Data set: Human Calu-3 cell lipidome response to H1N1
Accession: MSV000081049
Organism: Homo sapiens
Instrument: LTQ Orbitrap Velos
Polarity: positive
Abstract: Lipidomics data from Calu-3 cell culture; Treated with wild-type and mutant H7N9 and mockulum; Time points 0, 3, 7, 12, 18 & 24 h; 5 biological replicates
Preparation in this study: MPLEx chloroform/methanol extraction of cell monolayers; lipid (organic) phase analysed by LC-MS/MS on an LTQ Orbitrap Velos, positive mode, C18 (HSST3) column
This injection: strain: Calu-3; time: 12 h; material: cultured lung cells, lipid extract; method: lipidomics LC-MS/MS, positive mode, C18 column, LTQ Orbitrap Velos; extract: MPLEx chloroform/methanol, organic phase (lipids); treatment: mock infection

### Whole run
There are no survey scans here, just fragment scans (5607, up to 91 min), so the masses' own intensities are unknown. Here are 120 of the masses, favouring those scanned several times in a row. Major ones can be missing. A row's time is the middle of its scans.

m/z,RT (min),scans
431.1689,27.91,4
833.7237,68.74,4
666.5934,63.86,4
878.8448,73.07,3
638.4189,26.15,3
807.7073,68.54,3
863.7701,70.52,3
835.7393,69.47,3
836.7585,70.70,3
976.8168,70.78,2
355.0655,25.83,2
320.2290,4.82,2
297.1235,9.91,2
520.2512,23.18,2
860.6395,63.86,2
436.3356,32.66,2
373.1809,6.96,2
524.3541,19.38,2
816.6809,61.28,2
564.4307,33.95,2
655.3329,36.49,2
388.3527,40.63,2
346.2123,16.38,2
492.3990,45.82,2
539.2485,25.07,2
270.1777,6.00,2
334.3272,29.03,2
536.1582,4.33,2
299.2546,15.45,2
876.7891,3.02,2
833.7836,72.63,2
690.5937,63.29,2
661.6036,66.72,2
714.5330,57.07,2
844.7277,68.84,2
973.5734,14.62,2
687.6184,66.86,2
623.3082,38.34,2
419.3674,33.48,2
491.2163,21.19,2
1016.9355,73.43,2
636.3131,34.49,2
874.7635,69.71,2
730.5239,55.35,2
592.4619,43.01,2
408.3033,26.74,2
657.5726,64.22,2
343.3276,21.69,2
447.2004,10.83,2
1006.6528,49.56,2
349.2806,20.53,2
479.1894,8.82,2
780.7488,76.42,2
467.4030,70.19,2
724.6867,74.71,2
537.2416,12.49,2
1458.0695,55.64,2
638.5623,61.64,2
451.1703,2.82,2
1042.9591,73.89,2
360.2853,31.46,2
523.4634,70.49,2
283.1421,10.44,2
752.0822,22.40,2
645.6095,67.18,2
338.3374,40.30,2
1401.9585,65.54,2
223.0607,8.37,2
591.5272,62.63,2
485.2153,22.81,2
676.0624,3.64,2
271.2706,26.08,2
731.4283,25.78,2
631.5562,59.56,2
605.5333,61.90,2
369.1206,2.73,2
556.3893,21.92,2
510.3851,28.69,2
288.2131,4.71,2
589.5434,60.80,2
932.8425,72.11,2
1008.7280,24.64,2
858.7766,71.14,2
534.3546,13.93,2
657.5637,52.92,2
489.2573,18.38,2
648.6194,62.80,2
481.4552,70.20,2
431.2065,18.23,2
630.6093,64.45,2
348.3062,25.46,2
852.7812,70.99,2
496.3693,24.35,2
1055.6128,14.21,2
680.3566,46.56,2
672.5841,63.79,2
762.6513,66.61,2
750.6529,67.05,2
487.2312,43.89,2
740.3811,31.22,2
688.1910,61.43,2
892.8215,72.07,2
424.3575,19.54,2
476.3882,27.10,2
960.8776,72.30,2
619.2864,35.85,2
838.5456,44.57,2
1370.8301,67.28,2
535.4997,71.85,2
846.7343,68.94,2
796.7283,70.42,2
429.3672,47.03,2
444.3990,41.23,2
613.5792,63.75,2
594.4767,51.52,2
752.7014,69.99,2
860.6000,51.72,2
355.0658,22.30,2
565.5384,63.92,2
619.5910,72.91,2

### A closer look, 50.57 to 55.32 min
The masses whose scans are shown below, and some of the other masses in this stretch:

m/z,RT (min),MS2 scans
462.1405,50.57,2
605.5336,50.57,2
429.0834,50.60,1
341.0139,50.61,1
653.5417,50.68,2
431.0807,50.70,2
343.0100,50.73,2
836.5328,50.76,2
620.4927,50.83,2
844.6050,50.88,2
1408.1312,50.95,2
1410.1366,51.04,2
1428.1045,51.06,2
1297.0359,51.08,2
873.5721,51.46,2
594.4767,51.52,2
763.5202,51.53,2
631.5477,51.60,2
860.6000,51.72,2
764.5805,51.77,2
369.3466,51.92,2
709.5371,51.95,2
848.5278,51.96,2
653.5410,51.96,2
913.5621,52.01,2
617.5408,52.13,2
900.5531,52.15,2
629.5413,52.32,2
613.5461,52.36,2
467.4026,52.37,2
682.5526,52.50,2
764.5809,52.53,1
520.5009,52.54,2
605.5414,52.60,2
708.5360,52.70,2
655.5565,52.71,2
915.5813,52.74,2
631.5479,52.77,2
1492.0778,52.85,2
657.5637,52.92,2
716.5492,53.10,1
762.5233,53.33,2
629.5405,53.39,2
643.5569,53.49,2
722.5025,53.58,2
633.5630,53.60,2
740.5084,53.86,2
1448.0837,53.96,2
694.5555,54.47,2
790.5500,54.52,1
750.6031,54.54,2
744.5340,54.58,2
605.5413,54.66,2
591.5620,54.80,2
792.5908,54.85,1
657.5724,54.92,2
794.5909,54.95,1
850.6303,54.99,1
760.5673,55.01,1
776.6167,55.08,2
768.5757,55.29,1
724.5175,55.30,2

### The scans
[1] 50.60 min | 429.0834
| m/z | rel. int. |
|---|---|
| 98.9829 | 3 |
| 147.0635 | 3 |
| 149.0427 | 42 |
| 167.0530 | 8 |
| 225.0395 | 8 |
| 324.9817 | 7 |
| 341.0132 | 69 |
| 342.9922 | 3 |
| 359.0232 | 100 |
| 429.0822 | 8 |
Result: Reads as magnesium adduct ion (MgC18H19N3O6S+). Estimated probability 0.51.

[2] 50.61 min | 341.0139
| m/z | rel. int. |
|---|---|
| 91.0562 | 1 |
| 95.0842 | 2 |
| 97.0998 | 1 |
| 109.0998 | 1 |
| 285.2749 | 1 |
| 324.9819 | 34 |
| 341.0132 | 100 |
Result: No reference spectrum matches. Tentative formulas, best first: C13H9O11+, score 0.49.

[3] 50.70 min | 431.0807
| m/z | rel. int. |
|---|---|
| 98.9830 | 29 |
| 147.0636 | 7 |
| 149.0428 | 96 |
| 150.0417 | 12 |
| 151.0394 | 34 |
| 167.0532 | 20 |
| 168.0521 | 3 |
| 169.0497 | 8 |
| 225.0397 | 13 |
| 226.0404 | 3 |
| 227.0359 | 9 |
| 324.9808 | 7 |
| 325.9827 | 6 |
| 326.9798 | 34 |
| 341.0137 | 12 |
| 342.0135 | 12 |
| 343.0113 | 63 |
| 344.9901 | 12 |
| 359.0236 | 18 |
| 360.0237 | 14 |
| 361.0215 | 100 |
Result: Likely inorganic or metal-containing ion. A better scan would help confirm this. Estimated probability 0.77.

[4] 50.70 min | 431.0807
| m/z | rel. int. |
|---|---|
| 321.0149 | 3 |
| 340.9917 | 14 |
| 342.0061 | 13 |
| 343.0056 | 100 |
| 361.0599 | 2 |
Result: Likely inorganic or metal-containing ion. A better scan would help confirm this. Estimated probability 0.78.

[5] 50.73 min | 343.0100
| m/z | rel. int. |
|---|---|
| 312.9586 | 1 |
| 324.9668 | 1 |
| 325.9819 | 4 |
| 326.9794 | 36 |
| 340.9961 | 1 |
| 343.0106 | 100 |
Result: Likely inorganic or metal-containing ion. Estimated probability 0.80.

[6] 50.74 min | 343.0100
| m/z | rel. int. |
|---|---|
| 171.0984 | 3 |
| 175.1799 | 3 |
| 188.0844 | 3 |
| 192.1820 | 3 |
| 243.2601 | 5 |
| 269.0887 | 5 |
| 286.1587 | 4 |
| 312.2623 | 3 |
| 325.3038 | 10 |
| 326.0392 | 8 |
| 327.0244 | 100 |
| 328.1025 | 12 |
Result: Likely inorganic or metal-containing ion. A better scan would help confirm this. Estimated probability 0.78.

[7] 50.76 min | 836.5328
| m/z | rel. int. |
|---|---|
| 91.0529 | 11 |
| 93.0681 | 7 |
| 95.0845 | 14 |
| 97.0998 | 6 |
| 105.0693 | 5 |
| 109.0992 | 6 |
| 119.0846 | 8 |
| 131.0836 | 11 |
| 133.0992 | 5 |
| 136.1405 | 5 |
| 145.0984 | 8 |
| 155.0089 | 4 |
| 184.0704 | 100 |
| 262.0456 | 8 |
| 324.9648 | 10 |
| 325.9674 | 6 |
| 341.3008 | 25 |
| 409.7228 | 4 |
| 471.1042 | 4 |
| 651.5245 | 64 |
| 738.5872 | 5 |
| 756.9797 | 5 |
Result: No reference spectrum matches. Formula: undetermined. By mass alone: 119.0846 C9H11+, 105.0693 C8H9+.

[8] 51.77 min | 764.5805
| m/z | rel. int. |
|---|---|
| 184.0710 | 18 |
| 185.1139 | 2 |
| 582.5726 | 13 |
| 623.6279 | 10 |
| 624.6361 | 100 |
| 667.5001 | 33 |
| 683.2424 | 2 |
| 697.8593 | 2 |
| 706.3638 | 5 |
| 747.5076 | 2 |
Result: Best ion formula, uncertain: C41H83NO9P+. Much of the strong signal is not assigned to this ion.

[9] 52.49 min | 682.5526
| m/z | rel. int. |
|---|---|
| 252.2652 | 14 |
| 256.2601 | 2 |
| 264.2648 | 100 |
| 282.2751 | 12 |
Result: Likely inorganic or metal-containing ion. A better scan would help confirm this. Estimated probability 0.78.

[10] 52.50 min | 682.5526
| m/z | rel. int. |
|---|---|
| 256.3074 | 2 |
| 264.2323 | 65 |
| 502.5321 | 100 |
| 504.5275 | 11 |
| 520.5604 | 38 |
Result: Likely inorganic or metal-containing ion. A better scan would help confirm this. Estimated probability 0.78.

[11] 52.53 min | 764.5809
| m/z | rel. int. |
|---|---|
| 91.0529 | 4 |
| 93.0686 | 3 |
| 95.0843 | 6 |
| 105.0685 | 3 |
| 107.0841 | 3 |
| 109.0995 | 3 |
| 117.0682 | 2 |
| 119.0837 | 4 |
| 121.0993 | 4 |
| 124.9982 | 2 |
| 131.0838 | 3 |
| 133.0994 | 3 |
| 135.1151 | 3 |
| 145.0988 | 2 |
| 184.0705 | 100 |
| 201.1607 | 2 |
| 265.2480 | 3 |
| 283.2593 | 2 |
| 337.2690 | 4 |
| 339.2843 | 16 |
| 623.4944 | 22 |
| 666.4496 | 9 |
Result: Best ion formula, uncertain: C41H83NO9P+. A better scan would help confirm this.

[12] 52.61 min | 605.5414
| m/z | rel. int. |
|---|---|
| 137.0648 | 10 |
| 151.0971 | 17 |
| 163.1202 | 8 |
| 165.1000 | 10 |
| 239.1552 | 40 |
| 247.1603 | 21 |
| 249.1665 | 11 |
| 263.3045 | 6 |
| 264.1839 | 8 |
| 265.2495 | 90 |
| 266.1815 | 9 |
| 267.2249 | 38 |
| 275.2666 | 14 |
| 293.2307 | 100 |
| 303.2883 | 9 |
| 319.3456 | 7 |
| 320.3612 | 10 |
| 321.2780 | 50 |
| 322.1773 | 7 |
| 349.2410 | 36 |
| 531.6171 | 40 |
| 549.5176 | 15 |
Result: Best ion formula, uncertain: C39H71O4+. What was isolated is the M+2 isotope of that ion.

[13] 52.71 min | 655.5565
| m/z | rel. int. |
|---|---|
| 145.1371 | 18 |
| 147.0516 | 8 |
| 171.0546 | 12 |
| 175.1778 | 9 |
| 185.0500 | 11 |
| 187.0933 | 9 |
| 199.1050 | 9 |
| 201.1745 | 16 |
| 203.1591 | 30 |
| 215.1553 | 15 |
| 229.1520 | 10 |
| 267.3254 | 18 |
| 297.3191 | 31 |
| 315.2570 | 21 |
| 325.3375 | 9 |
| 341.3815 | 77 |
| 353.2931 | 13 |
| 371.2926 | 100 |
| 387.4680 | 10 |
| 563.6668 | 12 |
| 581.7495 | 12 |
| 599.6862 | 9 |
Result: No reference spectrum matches. Formula: undetermined.

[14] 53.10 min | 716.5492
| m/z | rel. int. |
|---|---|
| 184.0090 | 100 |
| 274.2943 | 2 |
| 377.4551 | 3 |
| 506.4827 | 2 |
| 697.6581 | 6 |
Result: Best ion formula, uncertain: C38H78NNaO7P+. What was isolated is the M+2 isotope of that ion.

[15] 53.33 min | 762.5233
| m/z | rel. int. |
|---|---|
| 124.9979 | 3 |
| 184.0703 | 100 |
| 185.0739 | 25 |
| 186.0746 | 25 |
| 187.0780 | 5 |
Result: Best ion formula, uncertain: C40H77NO10P+. A better scan would help confirm this.

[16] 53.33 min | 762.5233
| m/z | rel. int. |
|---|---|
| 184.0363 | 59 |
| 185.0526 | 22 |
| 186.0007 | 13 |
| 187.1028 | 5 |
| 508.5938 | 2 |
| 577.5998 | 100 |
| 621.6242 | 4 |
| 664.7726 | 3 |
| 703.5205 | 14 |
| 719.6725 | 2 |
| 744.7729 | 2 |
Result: Best ion formula, uncertain: C40H77NO10P+. A better scan would help confirm this.

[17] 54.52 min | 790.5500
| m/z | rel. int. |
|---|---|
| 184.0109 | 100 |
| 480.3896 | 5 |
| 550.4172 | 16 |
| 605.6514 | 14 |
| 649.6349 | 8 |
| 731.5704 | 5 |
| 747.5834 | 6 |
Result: Best ion formula, uncertain: C42H79NO10P+. What was isolated is the M+2 isotope of that ion.

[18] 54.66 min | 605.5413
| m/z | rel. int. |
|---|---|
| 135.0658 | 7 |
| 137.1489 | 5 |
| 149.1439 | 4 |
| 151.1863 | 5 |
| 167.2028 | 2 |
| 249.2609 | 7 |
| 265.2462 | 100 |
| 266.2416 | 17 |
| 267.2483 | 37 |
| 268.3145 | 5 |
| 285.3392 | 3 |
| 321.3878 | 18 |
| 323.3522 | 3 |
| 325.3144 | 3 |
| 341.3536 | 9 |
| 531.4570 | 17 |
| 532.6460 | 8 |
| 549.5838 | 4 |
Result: Best ion formula, uncertain: C39H71O4+. What was isolated is the M+2 isotope of that ion.

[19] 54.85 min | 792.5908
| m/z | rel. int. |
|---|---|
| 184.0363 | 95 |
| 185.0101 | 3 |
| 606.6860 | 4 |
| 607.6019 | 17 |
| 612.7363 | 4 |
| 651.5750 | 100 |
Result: Best ion formula, uncertain: C46H83NO7P+.
Fragment ions:
184.0363 = C4H11NO5P+
607.6019 = C40H79O3+

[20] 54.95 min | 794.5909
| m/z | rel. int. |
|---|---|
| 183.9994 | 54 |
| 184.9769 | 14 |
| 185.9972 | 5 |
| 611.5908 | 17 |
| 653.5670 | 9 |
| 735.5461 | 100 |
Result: Best ion formula, uncertain: C42H85NO10P+.

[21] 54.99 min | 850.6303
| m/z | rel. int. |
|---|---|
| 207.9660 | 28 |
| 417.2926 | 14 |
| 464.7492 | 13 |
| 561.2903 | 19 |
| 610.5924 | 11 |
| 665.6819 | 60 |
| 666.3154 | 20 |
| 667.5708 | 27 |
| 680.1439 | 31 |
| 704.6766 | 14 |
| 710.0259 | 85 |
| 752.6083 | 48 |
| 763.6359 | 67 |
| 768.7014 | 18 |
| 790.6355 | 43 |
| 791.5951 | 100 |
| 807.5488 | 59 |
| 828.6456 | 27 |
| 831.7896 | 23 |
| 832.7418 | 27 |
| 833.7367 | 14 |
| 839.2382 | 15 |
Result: Best ion formula, uncertain: C49H89NO8P+. A better scan would help confirm this.

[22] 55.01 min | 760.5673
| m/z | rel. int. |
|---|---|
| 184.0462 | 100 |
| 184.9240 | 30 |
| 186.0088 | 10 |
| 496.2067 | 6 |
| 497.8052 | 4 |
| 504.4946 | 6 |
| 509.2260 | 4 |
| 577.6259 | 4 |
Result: Best ion formula, uncertain: C42H81NO8P+. What was isolated is the M+2 isotope of that ion.

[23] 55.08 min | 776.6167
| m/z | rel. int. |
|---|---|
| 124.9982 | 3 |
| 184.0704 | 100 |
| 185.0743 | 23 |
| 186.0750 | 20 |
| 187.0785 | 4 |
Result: Best ion formula, uncertain: C43H87NO8P+. A better scan would help confirm this.

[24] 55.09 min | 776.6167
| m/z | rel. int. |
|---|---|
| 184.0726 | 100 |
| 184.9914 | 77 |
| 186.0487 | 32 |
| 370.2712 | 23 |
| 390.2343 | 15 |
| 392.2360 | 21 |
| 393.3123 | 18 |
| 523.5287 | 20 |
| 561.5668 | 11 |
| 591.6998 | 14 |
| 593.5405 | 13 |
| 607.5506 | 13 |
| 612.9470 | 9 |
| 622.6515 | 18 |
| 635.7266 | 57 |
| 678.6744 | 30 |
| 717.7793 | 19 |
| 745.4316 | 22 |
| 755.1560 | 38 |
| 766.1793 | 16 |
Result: Level 3: PC 35:0 | C43H86NO8P | [M+H]+.
Fragment ions:
184.0726 = C5H15NO4P+
370.2712 = C17H41NO5P+
393.3123 = C21H46O4P+
622.6515 = C41H84NO2+

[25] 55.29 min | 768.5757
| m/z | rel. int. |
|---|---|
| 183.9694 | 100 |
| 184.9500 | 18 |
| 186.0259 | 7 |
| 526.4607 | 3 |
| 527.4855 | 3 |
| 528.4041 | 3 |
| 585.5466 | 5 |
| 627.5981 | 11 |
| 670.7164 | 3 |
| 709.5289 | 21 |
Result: Best ion formula, uncertain: C40H83NO10P+. Much of the strong signal is not assigned to this ion.

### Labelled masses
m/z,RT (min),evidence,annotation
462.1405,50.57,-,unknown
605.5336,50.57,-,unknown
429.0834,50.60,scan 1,probably a magnesium adduct ion
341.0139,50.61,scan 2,unknown
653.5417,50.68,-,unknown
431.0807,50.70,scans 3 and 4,probably an inorganic or metal-containing ion
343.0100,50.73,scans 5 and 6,probably an inorganic or metal-containing ion
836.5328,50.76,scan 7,unknown
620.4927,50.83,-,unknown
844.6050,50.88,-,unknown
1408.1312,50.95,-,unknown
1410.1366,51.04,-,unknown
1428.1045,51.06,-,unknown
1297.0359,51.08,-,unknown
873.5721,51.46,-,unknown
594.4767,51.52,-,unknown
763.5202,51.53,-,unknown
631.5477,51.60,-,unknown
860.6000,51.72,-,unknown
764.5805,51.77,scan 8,tentatively C41H83NO9P+ (the spectrum may be mixed)
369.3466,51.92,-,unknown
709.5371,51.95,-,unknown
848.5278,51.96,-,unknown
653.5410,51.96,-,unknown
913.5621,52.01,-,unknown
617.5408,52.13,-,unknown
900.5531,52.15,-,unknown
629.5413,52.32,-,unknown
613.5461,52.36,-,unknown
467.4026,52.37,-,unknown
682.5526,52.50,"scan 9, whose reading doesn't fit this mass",unknown
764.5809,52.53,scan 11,tentatively C41H83NO9P+
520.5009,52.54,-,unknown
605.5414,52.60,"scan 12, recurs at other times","perhaps an isotope peak of C39H71O4+ (perhaps background, or a peak's tail)"
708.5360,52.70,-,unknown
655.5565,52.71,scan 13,unknown
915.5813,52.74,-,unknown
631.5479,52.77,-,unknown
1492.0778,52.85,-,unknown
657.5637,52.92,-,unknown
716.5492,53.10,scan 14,perhaps an isotope peak of C38H78NNaO7P+
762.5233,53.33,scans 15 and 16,tentatively C40H77NO10P+
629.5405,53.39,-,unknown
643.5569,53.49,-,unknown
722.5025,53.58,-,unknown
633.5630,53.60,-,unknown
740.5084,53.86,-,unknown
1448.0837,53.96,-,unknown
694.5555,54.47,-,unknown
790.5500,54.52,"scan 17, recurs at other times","perhaps an isotope peak of C42H79NO10P+ (perhaps background, or a peak's tail)"
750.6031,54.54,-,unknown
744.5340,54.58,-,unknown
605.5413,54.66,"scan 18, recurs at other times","perhaps an isotope peak of C39H71O4+ (perhaps background, or a peak's tail)"
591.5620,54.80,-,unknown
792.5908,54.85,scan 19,tentatively C46H83NO7P+
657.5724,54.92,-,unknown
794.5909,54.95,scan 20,tentatively C42H85NO10P+
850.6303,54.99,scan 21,tentatively C49H89NO8P+
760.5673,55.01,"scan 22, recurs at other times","perhaps an isotope peak of C42H81NO8P+ (perhaps background, or a peak's tail)"
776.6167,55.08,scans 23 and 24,"PC 35:0, C43H86NO8P [M+H]+"
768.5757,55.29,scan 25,tentatively C40H83NO10P+ (the spectrum may be mixed)
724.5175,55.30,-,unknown